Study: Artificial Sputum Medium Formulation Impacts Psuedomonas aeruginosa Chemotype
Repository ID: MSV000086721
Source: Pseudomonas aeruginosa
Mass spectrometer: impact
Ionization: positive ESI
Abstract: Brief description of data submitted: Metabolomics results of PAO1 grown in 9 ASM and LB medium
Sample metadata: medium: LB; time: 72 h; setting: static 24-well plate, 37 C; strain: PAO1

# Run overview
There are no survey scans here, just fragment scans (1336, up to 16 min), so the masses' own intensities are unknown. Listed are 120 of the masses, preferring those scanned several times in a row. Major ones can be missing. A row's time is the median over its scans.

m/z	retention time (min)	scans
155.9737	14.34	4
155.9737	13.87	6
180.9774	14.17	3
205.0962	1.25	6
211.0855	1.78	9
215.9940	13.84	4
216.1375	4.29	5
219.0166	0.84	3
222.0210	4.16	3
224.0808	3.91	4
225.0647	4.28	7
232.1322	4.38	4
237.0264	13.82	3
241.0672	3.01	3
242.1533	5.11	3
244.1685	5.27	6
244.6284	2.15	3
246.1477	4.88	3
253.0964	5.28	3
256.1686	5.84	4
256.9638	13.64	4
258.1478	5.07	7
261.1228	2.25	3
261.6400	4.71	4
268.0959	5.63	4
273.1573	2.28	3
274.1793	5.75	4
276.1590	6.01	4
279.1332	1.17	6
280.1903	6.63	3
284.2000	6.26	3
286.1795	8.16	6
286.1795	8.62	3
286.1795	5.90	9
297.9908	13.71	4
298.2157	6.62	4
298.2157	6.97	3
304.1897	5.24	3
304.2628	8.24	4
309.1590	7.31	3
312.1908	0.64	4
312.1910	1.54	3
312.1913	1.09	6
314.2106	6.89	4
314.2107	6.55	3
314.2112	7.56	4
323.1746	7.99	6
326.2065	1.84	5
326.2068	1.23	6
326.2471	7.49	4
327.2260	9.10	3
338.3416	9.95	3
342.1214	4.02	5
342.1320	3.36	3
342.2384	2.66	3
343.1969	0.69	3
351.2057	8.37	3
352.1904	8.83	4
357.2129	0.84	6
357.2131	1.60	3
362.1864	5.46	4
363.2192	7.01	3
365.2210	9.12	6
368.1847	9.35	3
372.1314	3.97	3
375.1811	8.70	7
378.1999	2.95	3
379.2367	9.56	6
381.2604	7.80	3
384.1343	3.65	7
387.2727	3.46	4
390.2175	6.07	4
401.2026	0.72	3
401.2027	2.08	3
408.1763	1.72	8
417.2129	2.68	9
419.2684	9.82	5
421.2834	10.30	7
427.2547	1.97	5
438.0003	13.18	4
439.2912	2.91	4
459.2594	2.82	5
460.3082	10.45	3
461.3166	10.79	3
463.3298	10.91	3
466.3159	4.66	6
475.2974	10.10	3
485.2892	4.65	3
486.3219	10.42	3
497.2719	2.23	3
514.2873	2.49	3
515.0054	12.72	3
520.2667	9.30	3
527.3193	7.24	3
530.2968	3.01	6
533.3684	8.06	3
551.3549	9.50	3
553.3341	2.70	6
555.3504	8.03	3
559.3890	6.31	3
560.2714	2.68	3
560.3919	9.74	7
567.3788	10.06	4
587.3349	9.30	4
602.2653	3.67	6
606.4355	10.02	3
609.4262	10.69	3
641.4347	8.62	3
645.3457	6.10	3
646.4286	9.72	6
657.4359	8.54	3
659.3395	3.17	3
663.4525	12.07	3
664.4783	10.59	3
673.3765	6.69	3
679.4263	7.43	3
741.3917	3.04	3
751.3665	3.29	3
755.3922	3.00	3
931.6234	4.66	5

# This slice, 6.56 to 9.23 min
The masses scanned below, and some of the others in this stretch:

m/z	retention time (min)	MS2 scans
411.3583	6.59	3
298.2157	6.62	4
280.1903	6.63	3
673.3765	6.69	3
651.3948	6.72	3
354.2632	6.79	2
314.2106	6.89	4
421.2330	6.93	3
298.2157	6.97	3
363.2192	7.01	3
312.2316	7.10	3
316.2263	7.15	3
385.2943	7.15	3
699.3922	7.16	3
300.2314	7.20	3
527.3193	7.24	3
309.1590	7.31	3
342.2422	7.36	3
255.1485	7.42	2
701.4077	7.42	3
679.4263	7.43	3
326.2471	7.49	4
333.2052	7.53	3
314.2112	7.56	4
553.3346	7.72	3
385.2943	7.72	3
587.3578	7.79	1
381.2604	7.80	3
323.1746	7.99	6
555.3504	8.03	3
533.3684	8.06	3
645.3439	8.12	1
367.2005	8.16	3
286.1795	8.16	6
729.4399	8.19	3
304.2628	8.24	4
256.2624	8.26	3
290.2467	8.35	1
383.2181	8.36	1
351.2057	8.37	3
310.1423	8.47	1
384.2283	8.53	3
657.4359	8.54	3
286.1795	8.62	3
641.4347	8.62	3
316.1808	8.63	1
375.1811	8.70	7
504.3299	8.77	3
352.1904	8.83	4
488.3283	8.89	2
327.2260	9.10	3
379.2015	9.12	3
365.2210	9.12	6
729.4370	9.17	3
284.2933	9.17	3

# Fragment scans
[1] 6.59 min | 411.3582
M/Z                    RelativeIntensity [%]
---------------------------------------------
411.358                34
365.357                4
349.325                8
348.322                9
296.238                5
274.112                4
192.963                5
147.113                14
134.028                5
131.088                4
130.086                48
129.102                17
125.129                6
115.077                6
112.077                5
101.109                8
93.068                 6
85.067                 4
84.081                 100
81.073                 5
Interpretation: Ion C24H47N2O3+, likely [M+H]+ of C24H46N2O3; structure open. Class: Carboxylic acids and derivatives.
Peak formulas, by exact mass:
- 84.081: C5H10N+
- 129.102: C6H13N2O+
- 130.086: C6H12NO2+
- 147.113: C6H15N2O2+
- 411.358: precursor

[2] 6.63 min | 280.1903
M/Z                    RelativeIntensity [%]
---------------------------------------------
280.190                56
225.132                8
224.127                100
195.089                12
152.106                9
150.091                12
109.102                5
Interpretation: Ion C16H26NO3+, likely [M+H]+ of C16H25NO3; structure open.
Peak formulas, by exact mass:
- 150.091: C9H12NO+
- 152.106: C9H14NO+
- 195.089: C10H13NO3+•
- 224.127: C12H18NO3+ (C4H8 lost)
- 280.190: precursor

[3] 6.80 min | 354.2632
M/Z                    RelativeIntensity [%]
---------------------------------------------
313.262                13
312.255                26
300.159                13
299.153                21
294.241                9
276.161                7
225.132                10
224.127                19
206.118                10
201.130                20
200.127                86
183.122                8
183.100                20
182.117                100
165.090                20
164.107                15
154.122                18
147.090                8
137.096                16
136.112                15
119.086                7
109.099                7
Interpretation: Ion formula C20H36NO4+; adduct and structure open.
Peak formulas, by exact mass:
- 119.086: C9H11+
- 136.112: C9H14N+
- 137.096: C9H13O+
- 154.122: C9H16NO+
- 164.107: C10H14NO+
- 165.090: C10H13O2+
- 182.117: C10H16NO2+
- 200.127: C10H18NO3+
- 224.127: C12H18NO3+
- 294.241: C18H32NO2+ (C2H4O2 lost)

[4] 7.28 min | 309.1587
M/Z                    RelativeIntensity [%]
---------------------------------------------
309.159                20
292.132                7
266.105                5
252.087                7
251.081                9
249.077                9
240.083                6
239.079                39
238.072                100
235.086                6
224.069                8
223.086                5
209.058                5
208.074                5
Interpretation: Ion C19H21N2O2+, likely [M+H]+ of C19H20N2O2; structure open. Class: Anthracenes.
Peak formulas, by exact mass:
- 208.074: C14H10NO+
- 209.058: C14H9O2+
- 223.086: C14H11N2O+ (C5H10O lost)
- 224.069: C14H10NO2+ (C5H11N lost)
- 235.086: C15H11N2O+ (C4H10O lost)
- 238.072: C14H10N2O2+•
- 251.081: C15H11N2O2+ (C4H10 lost)
- 292.132: C19H18NO2+ (NH3 lost)
- 309.159: precursor
Candidates for C19H20N2O2 [M+H]+, with the chance of each:
- 1-amino-4-(pentylamino)anthracene-9,10-dione, CCCCCNc1ccc(N)c2c1C(=O)c1ccccc1C2=O, p=7%
- CC(C)CCNc1ccc(N)c2c1C(=O)c1ccccc1C2=O (in silico), p=5%
- other, p=88%

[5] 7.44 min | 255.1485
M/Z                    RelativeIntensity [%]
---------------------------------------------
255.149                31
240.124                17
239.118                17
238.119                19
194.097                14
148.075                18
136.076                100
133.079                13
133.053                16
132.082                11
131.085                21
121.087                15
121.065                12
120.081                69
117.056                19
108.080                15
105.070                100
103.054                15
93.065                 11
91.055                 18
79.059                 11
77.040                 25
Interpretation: Ion C16H19N2O+, likely [M+H]+ of C16H18N2O; structure open.
Peak formulas, by exact mass:
- 91.055: C7H7+
- 103.054: C8H7+
- 105.070: C8H9+
- 108.080: C7H10N+
- 117.056: C8H7N+•
- 120.081: C8H10N+
- 121.065: C8H9O+
- 121.087: C8H11N+•
- 131.085: C10H11+
- 133.053: C8H7NO+•
- 136.076: C8H10NO+
- 148.075: C9H10NO+
- 194.097: C14H12N+ (C2H7NO lost)
- 239.118: C15H15N2O+ (CH4 lost)
- 240.124: C15H16N2O+•
- 255.149: precursor

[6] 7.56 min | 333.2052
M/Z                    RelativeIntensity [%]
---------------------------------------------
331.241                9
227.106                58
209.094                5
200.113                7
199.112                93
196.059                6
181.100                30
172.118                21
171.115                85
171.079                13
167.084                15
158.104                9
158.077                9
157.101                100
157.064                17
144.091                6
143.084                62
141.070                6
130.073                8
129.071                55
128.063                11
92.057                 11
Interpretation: Ion C20H29O4+, likely [M+H]+ of C20H28O4; structure open.
Peak formulas, by exact mass:
- 128.063: C10H8+•
- 141.070: C11H9+
- 143.084: C11H11+
- 157.064: C11H9O+
- 157.101: C12H13+
- 167.084: C13H11+
- 171.079: C12H11O+
- 171.115: C13H15+
- 181.100: C14H13+
- 199.112: C14H15O+

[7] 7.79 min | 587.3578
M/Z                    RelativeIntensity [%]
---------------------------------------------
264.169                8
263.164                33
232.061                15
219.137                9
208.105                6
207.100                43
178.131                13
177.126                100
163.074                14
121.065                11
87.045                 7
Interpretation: C34H50O8, [M+H]+: Cc1cc(CCC(=O)OCCOCCOCCOC(=O)CCc2cc(C)c(O)c(C(C)(C)C)c2)cc(C(C)(C)C)c1O or an isomer (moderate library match).
Peak formulas, by exact mass:
- 87.045: C4H7O2+
- 121.065: C8H9O+
- 163.074: C10H11O2+
- 177.126: C12H17O+
- 207.100: C12H15O3+
- 219.137: C14H19O2+
- 263.164: C16H23O3+

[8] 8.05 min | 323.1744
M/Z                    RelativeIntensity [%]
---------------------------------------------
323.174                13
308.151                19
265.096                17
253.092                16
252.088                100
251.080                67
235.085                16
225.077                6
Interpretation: Ion formula C20H23N2O2+; adduct and structure open. Class: Anthracenes.
Peak formulas, by exact mass:
- 235.085: C15H11N2O+ (C5H12O lost)
- 251.080: C15H11N2O2+ (C5H12 lost)
- 252.088: C15H12N2O2+•
- 265.096: C16H13N2O2+ (C4H10 lost)
- 308.151: C19H20N2O2+•
- 323.174: precursor

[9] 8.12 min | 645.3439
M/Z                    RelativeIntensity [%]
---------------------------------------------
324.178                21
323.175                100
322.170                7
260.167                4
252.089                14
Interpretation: Ion formula C40H45N4O4+; adduct and structure open. Class: Anthracenes.
Peak formulas, by exact mass:
- 252.089: C15H12N2O2+•
- 323.175: C20H23N2O2+

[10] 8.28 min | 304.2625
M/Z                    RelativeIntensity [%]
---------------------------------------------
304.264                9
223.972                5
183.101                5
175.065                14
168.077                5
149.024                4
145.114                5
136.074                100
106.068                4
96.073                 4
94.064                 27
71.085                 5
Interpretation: Ion C20H34NO+, likely [M+H]+ of C20H33NO; structure open.
Peak formulas, by exact mass:
- 71.085: C5H11+
- 94.064: C6H8N+
- 136.074: C8H10NO+
- 304.264: precursor
Candidates for C20H33NO [M+H]+, with the chance of each:
- N-(4-dodecylphenyl)acetamide, CCCCCCCCCCCCc1ccc(NC(C)=O)cc1, p=19%
- 1-[4-(dodecylamino)phenyl]ethanone, CCCCCCCCCCCCNc1ccc(C(C)=O)cc1, p=4%
- other, p=77%

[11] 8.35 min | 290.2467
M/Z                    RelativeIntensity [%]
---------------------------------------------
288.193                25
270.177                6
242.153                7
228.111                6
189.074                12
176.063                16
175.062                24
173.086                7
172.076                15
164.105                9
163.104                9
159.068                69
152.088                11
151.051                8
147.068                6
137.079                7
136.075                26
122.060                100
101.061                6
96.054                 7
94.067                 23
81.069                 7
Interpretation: Ion C19H32NO+, likely [M+H]+ of C19H31NO; structure open.

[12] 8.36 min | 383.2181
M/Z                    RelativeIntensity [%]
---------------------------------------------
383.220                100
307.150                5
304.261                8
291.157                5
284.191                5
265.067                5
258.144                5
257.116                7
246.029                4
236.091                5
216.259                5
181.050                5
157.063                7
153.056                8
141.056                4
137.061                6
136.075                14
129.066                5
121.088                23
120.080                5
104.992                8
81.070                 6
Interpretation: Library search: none. Formula: undetermined. Small ions: 81.070 C6H9+.

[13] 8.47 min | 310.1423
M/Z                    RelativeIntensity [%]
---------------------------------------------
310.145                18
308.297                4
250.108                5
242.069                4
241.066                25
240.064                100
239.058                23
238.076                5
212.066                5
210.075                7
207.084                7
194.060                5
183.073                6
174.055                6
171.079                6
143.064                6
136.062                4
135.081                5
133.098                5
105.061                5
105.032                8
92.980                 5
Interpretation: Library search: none. Formula candidates: C19H20NO3+ 0.82. Top candidate: [M+H]+ of C19H19NO3. Assuming C19H20NO3+: fragments: 240.064 C14H10NO3+, 194.060 C13H8NO+, 174.055 C10H8NO2+, 171.079 C12H11O+, 135.081 C9H11O+, 105.032 C7H5O+.

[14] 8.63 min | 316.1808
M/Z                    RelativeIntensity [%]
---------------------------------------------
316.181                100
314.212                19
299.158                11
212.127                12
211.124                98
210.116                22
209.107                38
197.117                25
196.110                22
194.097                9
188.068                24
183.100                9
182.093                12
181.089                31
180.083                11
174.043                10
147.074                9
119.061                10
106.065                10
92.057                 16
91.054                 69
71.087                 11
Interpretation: Ion C21H22N3+, likely [M+H]+ of C21H21N3; structure open.
Peak formulas, by exact mass:
- 91.054: C7H7+
- 106.065: C7H8N+
- 181.089: C13H11N+•
- 194.097: C14H12N+
- 209.107: C14H13N2+
- 210.116: C14H14N2+•
- 211.124: C14H15N2+
- 316.181: precursor

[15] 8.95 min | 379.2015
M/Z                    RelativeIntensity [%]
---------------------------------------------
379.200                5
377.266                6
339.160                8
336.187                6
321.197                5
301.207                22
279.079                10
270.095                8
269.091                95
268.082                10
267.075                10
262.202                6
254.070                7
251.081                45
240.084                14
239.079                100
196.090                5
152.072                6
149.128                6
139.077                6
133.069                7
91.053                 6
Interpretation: Best ion formula, uncertain: C23H27N2O3+.
Peak formulas, by exact mass:
- 149.128: C6H17N2O2+
- 239.079: C14H11N2O2+
- 251.081: C15H11N2O2+
- 267.075: C15H11N2O3+
- 269.091: C15H13N2O3+
- 321.197: C21H25N2O+ (C2H2O2 lost)
- 379.200: precursor

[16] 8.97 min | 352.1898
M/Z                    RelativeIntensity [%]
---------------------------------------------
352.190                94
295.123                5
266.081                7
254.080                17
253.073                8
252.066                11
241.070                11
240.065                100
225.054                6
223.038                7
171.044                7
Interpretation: Ion formula C22H26NO3+; adduct and structure open.
Peak formulas, by exact mass:
- 171.044: C11H7O2+
- 225.054: C14H9O3+
- 240.065: C14H10NO3+
- 252.066: C15H10NO3+
- 254.080: C15H12NO3+ (C7H14 lost)
- 266.081: C16H12NO3+ (C6H14 lost)
- 352.190: precursor

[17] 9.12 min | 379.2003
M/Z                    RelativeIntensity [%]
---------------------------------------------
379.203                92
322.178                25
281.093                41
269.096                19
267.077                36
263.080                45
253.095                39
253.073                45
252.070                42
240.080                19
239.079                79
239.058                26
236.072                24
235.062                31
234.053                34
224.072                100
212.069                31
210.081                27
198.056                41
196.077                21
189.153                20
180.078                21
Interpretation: Ion C23H27N2O3+, likely [M+H]+ of C23H26N2O3; structure open.

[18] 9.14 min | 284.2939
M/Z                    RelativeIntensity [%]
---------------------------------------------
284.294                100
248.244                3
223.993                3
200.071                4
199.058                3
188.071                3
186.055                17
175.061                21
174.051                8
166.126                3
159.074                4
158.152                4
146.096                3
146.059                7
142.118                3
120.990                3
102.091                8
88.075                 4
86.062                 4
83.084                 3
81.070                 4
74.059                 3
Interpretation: Ion C18H38NO+, likely [M+H]+ of C18H37NO; structure open.

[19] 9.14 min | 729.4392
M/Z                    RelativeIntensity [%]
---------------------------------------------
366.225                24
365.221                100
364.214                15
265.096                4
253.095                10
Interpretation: Ion formula C46H57N4O4+; adduct and structure open. Class: Anthracenes.
Peak formulas, by exact mass:
- 253.095: C15H13N2O2+
- 265.096: C16H13N2O2+
- 364.214: C23H28N2O2+•
- 365.221: C23H29N2O2+

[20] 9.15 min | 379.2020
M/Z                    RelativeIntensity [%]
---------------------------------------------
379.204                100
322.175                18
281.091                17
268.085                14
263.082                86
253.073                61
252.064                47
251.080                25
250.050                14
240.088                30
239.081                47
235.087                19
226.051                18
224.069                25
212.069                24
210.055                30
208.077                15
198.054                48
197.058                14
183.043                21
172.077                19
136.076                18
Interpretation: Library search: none. Formula candidates: C23H27N2O3+ 0.11.

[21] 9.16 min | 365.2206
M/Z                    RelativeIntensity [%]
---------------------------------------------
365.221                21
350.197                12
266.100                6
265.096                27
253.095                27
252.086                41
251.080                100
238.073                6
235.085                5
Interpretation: Ion C23H29N2O2+, likely [M+H]+ of C23H28N2O2; structure open. Class: Anthracenes.
Peak formulas, by exact mass:
- 235.085: C15H11N2O+
- 251.080: C15H11N2O2+
- 253.095: C15H13N2O2+
- 265.096: C16H13N2O2+
- 350.197: C22H26N2O2+•
- 365.221: precursor
Candidates for C23H28N2O2 [M+H]+, with the chance of each:
- 1-(methylamino)-4-(octylamino)anthracene-9,10-dione, CCCCCCCCNc1ccc(NC)c2c1C(=O)c1ccccc1C2=O, p=47%
- 1-(2-ethylhexylamino)-4-(methylamino)anthracene-9,10-dione, CCCCC(CC)CNc1ccc(NC)c2c1C(=O)c1ccccc1C2=O, p=18%
- other, p=35%

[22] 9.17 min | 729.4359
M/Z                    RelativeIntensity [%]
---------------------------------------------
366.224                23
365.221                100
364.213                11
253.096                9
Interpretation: Appears at about the same time as scan 21, and the two masses fit one molecule, C23H28N2O2, as [M+H]+ there and [2M+H]+ here. The ion is then C46H57N4O4+.
Peak formulas, by exact mass:
- 253.096: C15H13N2O2+
- 364.213: C23H28N2O2+•
- 365.221: C23H29N2O2+

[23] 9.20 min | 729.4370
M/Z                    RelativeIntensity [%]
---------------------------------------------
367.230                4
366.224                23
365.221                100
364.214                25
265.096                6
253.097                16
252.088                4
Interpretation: Elutes with scan 21, and the two masses fit one molecule, C23H28N2O2, as [M+H]+ there and [2M+H]+ here. So this ion is probably C46H57N4O4+.
Peak formulas, by exact mass:
- 253.097: C15H13N2O2+
- 265.096: C16H13N2O2+
- 364.214: C23H28N2O2+•
- 365.221: C23H29N2O2+

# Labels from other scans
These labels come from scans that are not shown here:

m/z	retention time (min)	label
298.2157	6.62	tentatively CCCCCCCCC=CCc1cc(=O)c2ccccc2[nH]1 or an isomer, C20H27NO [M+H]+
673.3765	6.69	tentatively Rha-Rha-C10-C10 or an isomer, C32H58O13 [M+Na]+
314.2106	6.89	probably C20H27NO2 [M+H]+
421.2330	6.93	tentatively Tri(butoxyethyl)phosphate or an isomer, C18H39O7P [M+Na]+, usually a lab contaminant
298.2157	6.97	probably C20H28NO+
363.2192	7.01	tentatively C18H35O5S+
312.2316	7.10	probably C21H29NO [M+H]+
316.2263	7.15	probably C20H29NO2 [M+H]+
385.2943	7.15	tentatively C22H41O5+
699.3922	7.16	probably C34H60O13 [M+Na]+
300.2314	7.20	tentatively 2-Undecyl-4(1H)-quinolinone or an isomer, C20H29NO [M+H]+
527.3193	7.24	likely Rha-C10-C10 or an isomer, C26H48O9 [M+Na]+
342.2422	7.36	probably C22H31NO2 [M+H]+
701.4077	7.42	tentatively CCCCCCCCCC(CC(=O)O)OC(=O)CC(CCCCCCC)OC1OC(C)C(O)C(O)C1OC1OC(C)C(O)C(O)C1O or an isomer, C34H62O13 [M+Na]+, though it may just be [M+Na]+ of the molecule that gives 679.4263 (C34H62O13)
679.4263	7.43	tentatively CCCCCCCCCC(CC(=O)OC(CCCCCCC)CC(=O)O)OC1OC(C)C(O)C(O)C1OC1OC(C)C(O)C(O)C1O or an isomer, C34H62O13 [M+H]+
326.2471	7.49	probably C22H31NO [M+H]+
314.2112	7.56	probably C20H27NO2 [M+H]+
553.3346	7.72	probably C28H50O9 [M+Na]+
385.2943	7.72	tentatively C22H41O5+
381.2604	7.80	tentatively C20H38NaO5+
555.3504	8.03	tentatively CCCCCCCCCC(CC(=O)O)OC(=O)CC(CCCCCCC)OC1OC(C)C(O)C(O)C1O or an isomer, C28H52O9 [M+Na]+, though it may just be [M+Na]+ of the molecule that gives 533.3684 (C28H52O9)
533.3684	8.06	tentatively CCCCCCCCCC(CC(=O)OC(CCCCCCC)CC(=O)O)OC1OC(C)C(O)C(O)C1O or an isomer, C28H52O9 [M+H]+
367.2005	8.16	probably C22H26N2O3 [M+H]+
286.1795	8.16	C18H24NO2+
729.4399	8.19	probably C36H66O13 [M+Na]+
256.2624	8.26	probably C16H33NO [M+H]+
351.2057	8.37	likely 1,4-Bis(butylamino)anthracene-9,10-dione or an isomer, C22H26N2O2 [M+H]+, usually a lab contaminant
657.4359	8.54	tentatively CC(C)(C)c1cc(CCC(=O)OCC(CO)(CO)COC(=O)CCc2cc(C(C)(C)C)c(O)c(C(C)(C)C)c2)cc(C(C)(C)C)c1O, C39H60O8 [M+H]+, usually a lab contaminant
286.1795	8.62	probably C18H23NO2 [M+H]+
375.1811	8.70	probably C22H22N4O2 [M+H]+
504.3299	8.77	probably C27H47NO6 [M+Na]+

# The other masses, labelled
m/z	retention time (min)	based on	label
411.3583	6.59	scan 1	probably C24H46N2O3 [M+H]+
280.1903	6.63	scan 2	probably C16H25NO3 [M+H]+
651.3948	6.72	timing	probably [M+H]+ of the molecule that gives 673.3765 (tentatively Rha-Rha-C10-C10 or an isomer)
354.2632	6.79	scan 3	C20H36NO4+
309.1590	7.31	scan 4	probably C19H20N2O2 [M+H]+
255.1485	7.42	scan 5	probably C16H18N2O [M+H]+
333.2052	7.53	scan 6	probably C20H28O4 [M+H]+
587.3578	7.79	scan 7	tentatively Cc1cc(CCC(=O)OCCOCCOCCOC(=O)CCc2cc(C)c(O)c(C(C)(C)C)c2)cc(C(C)(C)C)c1O or an isomer, C34H50O8 [M+H]+, usually a lab contaminant
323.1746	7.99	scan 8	C20H23N2O2+
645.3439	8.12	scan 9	C40H45N4O4+
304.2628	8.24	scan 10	probably C20H33NO [M+H]+
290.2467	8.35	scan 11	probably C19H31NO [M+H]+
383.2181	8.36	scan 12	unknown
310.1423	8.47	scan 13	unknown
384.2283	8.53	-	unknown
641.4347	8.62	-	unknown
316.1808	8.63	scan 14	probably C21H21N3 [M+H]+
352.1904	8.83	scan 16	C22H26NO3+
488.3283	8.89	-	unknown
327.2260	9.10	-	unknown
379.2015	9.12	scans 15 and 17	probably C23H26N2O3 [M+H]+
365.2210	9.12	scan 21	probably C23H28N2O2 [M+H]+
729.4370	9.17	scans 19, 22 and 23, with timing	probably [2M+H]+ of the molecule that gives 365.2210 (C23H28N2O2)
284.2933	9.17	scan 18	probably C18H37NO [M+H]+

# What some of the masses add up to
- At 6.69 min, 2 masses probably come from one molecule, tentatively Rha-Rha-C10-C10 or an isomer (C32H58O13): 673.3765 [M+Na]+ and 651.3948 [M+H]+.
- At 9.12 min, 2 masses probably come from one molecule, C23H28N2O2: 365.2210 [M+H]+ and 729.4370 [2M+H]+.